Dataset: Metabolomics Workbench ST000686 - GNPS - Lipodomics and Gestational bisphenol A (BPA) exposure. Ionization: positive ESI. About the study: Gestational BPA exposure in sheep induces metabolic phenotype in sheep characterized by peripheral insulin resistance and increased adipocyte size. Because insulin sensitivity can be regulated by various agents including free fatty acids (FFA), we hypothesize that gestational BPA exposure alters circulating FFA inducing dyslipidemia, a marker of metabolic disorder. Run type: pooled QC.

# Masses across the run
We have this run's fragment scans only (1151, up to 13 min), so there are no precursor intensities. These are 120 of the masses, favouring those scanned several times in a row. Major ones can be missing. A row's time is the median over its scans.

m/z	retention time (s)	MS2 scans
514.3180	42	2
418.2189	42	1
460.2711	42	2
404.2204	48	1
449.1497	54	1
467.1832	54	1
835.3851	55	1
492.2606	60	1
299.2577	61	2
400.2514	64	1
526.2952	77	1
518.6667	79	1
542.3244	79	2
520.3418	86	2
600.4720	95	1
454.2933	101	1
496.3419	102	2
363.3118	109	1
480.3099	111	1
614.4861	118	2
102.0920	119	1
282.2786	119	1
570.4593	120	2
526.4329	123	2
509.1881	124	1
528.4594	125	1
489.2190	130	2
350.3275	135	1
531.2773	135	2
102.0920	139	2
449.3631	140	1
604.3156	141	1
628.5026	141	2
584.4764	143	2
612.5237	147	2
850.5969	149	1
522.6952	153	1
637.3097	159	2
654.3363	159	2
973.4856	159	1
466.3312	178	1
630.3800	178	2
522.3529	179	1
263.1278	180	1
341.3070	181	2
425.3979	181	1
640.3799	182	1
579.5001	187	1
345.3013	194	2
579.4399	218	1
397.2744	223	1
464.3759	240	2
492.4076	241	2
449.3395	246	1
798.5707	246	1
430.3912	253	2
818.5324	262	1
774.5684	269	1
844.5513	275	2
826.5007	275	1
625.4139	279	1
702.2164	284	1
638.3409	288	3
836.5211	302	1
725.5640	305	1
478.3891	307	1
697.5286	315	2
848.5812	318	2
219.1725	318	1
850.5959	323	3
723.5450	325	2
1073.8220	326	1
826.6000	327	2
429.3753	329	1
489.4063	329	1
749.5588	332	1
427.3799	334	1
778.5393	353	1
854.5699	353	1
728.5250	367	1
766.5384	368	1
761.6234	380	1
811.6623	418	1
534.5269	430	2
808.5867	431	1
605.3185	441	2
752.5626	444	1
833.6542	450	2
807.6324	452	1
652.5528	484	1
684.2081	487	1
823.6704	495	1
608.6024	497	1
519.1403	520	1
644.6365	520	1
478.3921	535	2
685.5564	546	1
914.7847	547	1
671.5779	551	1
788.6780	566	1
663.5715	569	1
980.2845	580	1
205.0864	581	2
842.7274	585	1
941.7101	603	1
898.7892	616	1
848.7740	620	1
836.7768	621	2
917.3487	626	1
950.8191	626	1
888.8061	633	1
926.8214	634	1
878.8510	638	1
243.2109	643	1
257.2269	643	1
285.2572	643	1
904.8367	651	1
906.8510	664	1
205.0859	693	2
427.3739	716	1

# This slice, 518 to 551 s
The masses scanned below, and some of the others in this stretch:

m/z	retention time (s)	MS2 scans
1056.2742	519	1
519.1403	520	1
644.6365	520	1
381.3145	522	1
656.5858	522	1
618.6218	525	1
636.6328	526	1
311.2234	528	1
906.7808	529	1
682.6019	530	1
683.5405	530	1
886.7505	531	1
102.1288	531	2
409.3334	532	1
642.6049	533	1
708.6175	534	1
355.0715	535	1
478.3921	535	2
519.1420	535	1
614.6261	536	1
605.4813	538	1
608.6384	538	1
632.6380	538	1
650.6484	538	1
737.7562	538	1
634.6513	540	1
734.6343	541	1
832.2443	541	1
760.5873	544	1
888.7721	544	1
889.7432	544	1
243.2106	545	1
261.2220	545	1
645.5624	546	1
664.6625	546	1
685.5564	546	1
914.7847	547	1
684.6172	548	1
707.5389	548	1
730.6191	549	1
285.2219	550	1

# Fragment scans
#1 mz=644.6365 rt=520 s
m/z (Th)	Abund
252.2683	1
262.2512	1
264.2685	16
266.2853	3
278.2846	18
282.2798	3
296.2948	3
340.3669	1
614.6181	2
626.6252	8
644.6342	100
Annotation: Cer 43:2;O2, C43H83NO3, [M+H-H2O]+; ceramide by its class-specific fragments. Only the total of carbons and double bonds is known.
Peak assignments:
  252.2683: C17H34N+
  264.2685: C18H34N+
  266.2853: C18H36N+
  278.2846: C19H36N+
  282.2798: C18H36NO+
  296.2948: C19H38NO+
  626.6252: C43H80NO+ (loss of H2O)
  644.6342: C43H82NO2+ precursor

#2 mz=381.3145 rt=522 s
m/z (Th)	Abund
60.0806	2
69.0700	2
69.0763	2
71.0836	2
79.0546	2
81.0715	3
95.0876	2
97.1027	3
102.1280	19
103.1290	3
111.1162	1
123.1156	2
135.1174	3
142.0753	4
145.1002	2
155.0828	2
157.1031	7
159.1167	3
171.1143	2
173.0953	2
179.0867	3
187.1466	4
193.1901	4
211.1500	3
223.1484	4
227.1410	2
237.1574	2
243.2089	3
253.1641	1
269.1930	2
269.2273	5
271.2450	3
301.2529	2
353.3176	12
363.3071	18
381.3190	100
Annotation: Precursor loses CO to 353.3176. Low-mass fragments fit 159.1167 C12H15+, 135.1174 C10H15+, 111.1162 C8H15+, 102.1280 C6H16N+, 79.0546 C6H7+, 69.0700 C5H9+, 60.0806 C3H10N+. No confident formula. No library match.

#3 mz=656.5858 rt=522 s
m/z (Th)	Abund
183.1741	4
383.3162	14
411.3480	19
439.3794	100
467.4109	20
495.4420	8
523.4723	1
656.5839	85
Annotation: Lipid: TG 36:0 (C39H74O6, [M+NH4]+).
Peak assignments:
  383.3162: C23H43O4+
  411.3480: C25H47O4+
  439.3794: C27H51O4+
  467.4109: C29H55O4+
  495.4420: C31H59O4+
  656.5839: C39H78NO6+ precursor

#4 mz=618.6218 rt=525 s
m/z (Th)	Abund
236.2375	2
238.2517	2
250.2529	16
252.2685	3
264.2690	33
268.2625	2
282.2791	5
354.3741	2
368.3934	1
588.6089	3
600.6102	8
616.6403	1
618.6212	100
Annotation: Ion formula C41H80NO2+; adduct and structure open.
Peak assignments:
  236.2375: C16H30N+
  238.2517: C16H32N+
  250.2529: C17H32N+
  252.2685: C17H34N+
  264.2690: C18H34N+
  268.2625: C17H34NO+
  282.2791: C18H36NO+
  354.3741: C23H48NO+
  588.6089: C40H78NO+ (loss of CH2O)
  600.6102: C41H78NO+ (loss of H2O)
  618.6212: C41H80NO2+ precursor

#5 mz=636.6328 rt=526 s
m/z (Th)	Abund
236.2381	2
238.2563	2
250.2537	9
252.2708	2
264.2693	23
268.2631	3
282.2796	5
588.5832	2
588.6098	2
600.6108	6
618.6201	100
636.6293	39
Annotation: A weak lead: Cer 41:1;O2, C41H81NO3, [M+H]+.
Peak assignments:
  250.2537: C17H32N+
  264.2693: C18H34N+
  282.2796: C18H36NO+
  600.6108: C41H78NO+ (loss of 2 H2O)
  618.6201: C41H80NO2+ (loss of H2O)
  636.6293: C41H82NO3+ precursor

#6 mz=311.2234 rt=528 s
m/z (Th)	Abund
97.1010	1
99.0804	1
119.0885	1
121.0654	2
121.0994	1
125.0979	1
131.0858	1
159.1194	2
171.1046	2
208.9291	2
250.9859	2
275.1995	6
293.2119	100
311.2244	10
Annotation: Likely formula C18H30O4 ([M+H]+, ion C18H31O4+).
Peak assignments:
  275.1995: C18H27O2+ (loss of 2 H2O)
  293.2119: C18H29O3+ (loss of H2O)
  311.2244: C18H31O4+ precursor

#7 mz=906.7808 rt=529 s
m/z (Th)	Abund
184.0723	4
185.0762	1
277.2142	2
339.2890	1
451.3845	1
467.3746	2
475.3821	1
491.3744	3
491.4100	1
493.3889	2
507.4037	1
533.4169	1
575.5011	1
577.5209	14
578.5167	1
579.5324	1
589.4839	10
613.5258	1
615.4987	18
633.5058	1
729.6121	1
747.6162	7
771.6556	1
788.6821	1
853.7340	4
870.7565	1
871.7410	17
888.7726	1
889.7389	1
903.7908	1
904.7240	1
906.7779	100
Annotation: [M+NH4]+ of C55H100O8. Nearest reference: TG 52:3;O2; the fit is partial.
Peak assignments:
  589.4839: C37H65O5+
  853.7340: C55H97O6+ (loss of 2 H2O + NH3)
  906.7779: C55H104NO8+ precursor

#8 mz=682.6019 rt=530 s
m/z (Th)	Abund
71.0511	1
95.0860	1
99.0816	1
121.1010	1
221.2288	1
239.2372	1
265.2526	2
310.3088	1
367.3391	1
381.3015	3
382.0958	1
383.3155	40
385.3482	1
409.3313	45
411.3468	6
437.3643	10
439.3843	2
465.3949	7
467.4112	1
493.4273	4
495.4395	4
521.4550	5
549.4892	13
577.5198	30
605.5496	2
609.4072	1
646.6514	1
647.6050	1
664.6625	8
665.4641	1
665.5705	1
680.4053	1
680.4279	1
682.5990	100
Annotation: triacylglycerol; TG 38:1; C41H76O6; [M+NH4]+.
Peak assignments:
  265.2526: C18H33O+
  381.3015: C23H41O4+
  383.3155: C23H43O4+
  409.3313: C25H45O4+
  411.3468: C25H47O4+
  437.3643: C27H49O4+
  465.3949: C29H53O4+
  493.4273: C31H57O4+
  495.4395: C31H59O4+
  521.4550: C33H61O4+
  549.4892: C35H65O4+
  577.5198: C37H69O4+
  605.5496: C39H73O4+ (loss of C2H7NO2)
  682.5990: C41H80NO6+ precursor

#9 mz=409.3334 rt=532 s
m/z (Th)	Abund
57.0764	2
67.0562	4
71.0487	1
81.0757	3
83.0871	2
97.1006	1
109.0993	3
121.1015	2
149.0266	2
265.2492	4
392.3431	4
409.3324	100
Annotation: Low-mass fragments fit 121.1015 C9H13+, 97.1006 C7H13+. No confident formula. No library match.

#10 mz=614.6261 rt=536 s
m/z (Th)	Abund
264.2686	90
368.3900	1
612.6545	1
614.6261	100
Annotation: Tentative composition C42H80NO+.
Peak assignments:
  264.2686: C18H34N+
  614.6261: C42H80NO+ precursor

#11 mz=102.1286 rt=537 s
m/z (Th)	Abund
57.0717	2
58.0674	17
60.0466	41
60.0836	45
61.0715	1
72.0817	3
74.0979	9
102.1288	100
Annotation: Tentative composition C6H16N+.

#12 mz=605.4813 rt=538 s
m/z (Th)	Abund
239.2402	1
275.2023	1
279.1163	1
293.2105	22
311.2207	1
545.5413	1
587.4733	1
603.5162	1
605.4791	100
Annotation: Tentative composition C37H65O6+.
Peak assignments:
  293.2105: C18H29O3+
  311.2207: C18H31O4+
  605.4791: C37H65O6+ precursor

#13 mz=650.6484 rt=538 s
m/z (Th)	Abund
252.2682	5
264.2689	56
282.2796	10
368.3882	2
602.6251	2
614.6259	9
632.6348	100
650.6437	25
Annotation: Level 3: Cer 18:1;O2/24:0 | C42H83NO3 | [M+H]+.
Peak assignments:
  252.2682: C17H34N+
  264.2689: C18H34N+
  282.2796: C18H36NO+
  614.6259: C42H80NO+ (loss of 2 H2O)
  632.6348: C42H82NO2+ (loss of H2O)
  650.6437: C42H84NO3+ precursor

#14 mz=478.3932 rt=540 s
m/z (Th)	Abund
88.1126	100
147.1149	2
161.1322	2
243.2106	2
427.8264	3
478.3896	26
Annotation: Tentative composition C29H52NO4+. A better scan would help confirm this.
Peak assignments:
  88.1126: C5H14N+
  478.3896: C29H52NO4+ precursor

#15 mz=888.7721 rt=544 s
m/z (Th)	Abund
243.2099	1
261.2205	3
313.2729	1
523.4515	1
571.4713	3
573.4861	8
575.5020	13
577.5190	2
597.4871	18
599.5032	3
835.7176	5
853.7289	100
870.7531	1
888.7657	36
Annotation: Likely formula C55H98O7 ([M+NH4]+, ion C55H102NO7+).
Peak assignments:
  573.4861: C37H65O4+
  575.5020: C37H67O4+
  835.7176: C55H95O5+ (loss of 2 H2O + NH3)
  853.7289: C55H97O6+ (loss of H2O + NH3)
  888.7657: C55H102NO7+ precursor

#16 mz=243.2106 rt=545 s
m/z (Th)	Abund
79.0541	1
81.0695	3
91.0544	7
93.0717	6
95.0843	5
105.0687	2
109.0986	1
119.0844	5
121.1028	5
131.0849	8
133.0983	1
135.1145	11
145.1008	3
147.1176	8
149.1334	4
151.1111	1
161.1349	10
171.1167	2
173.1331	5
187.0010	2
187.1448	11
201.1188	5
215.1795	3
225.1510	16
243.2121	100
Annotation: Tentative composition C18H27+. Another ion of the same compound would help confirm this.

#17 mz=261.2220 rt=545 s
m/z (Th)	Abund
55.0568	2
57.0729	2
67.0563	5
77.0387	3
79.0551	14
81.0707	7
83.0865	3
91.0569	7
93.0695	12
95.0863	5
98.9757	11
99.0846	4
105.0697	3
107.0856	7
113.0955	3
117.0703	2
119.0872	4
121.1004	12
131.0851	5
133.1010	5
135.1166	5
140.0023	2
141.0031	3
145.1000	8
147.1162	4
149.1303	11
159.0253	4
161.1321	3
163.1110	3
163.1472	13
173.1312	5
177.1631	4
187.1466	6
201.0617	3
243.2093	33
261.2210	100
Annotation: Ion formula C18H29O+; adduct and structure open.

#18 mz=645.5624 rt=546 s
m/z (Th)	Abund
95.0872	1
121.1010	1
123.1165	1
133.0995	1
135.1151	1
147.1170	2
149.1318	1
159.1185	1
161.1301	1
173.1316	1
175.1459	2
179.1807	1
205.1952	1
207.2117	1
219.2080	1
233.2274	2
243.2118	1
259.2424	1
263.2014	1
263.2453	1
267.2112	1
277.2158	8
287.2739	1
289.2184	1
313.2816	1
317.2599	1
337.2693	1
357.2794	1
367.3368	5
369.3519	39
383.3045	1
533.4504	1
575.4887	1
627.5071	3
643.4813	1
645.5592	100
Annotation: A weak lead: CE 18:4, C45H72O2, [M+H]+.
Peak assignments:
  147.1170: C11H15+
  277.2158: C18H29O2+
  367.3368: C27H43+
  369.3519: C27H45+
  645.5592: C45H73O2+ precursor

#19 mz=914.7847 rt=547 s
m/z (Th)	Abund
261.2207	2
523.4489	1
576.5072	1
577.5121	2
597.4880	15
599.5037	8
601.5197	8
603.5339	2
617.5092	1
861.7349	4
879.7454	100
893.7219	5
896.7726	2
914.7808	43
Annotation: Tentative composition C57H104NO7+.
Peak assignments:
  597.4880: C39H65O4+
  599.5037: C39H67O4+
  601.5197: C39H69O4+
  879.7454: C57H99O6+ (loss of H2O + NH3)
  914.7808: C57H104NO7+ precursor

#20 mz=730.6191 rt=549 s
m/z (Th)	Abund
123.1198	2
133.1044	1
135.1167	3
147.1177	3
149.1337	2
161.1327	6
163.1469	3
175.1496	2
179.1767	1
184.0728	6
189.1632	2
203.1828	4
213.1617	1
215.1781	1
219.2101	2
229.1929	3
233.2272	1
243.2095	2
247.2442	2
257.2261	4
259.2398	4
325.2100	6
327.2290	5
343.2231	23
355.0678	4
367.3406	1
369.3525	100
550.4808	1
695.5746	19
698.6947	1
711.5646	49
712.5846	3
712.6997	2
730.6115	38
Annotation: Likely the lipid CE 22:6;O (C49H76O3, [M+NH4]+). A better scan would help confirm this.
Peak assignments:
  161.1327: C12H17+
  257.2261: C19H29+
  369.3525: C27H45+
  695.5746: C49H75O2+ (loss of H2O + NH3)
  730.6115: C49H80NO3+ precursor

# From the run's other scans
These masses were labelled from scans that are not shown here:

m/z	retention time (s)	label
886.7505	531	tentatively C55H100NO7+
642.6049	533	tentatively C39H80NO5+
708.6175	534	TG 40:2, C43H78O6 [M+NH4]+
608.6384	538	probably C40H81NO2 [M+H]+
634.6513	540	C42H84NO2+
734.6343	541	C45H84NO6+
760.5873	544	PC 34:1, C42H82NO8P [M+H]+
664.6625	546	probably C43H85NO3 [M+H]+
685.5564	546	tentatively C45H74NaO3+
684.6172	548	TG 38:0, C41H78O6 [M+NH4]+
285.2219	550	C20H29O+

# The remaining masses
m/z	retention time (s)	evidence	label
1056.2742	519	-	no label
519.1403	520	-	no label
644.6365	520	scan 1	Cer 43:2;O2, C43H83NO3 [M+H-H2O]+
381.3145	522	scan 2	no label
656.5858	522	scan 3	TG 36:0, C39H74O6 [M+NH4]+
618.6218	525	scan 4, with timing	probably [M+H-H2O]+ of the molecule that gives 636.6328 (tentatively Cer 41:1;O2)
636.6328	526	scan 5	tentatively Cer 41:1;O2, C41H81NO3 [M+H]+
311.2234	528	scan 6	probably C18H30O4 [M+H]+
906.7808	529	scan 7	tentatively TG 52:3;O2 or an isomer, C55H100O8 [M+NH4]+
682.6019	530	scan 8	TG 38:1, C41H76O6 [M+NH4]+
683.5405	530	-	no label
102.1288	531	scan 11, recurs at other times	tentatively C6H16N+ (perhaps background, or a peak's tail)
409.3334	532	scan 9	no label
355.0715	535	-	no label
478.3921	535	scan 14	tentatively C29H52NO4+
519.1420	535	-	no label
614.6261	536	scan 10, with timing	probably [M+H-2H2O]+ of the molecule that gives 650.6484 (Cer 18:1;O2/24:0)
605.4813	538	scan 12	tentatively C37H65O6+
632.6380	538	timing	probably [M+H-H2O]+ of the molecule that gives 650.6484 (Cer 18:1;O2/24:0)
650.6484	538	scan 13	Cer 18:1;O2/24:0, C42H83NO3 [M+H]+
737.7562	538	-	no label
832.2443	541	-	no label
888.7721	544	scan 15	probably C55H98O7 [M+NH4]+
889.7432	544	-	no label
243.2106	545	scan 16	tentatively C18H27+
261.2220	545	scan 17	probably C18H29O+
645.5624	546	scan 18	tentatively CE 18:4, C45H72O2 [M+H]+
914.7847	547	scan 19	tentatively C57H104NO7+
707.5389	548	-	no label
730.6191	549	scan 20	likely CE 22:6;O, C49H76O3 [M+NH4]+

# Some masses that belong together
- At 526 s, 2 masses probably come from one molecule, tentatively Cer 41:1;O2 (C41H81NO3): 636.6328 [M+H]+ and 618.6218 [M+H-H2O]+.
- At 538 s, 3 masses probably come from one molecule, Cer 18:1;O2/24:0 (C42H83NO3): 650.6484 [M+H]+, 632.6380 [M+H-H2O]+ and 614.6261 [M+H-2H2O]+.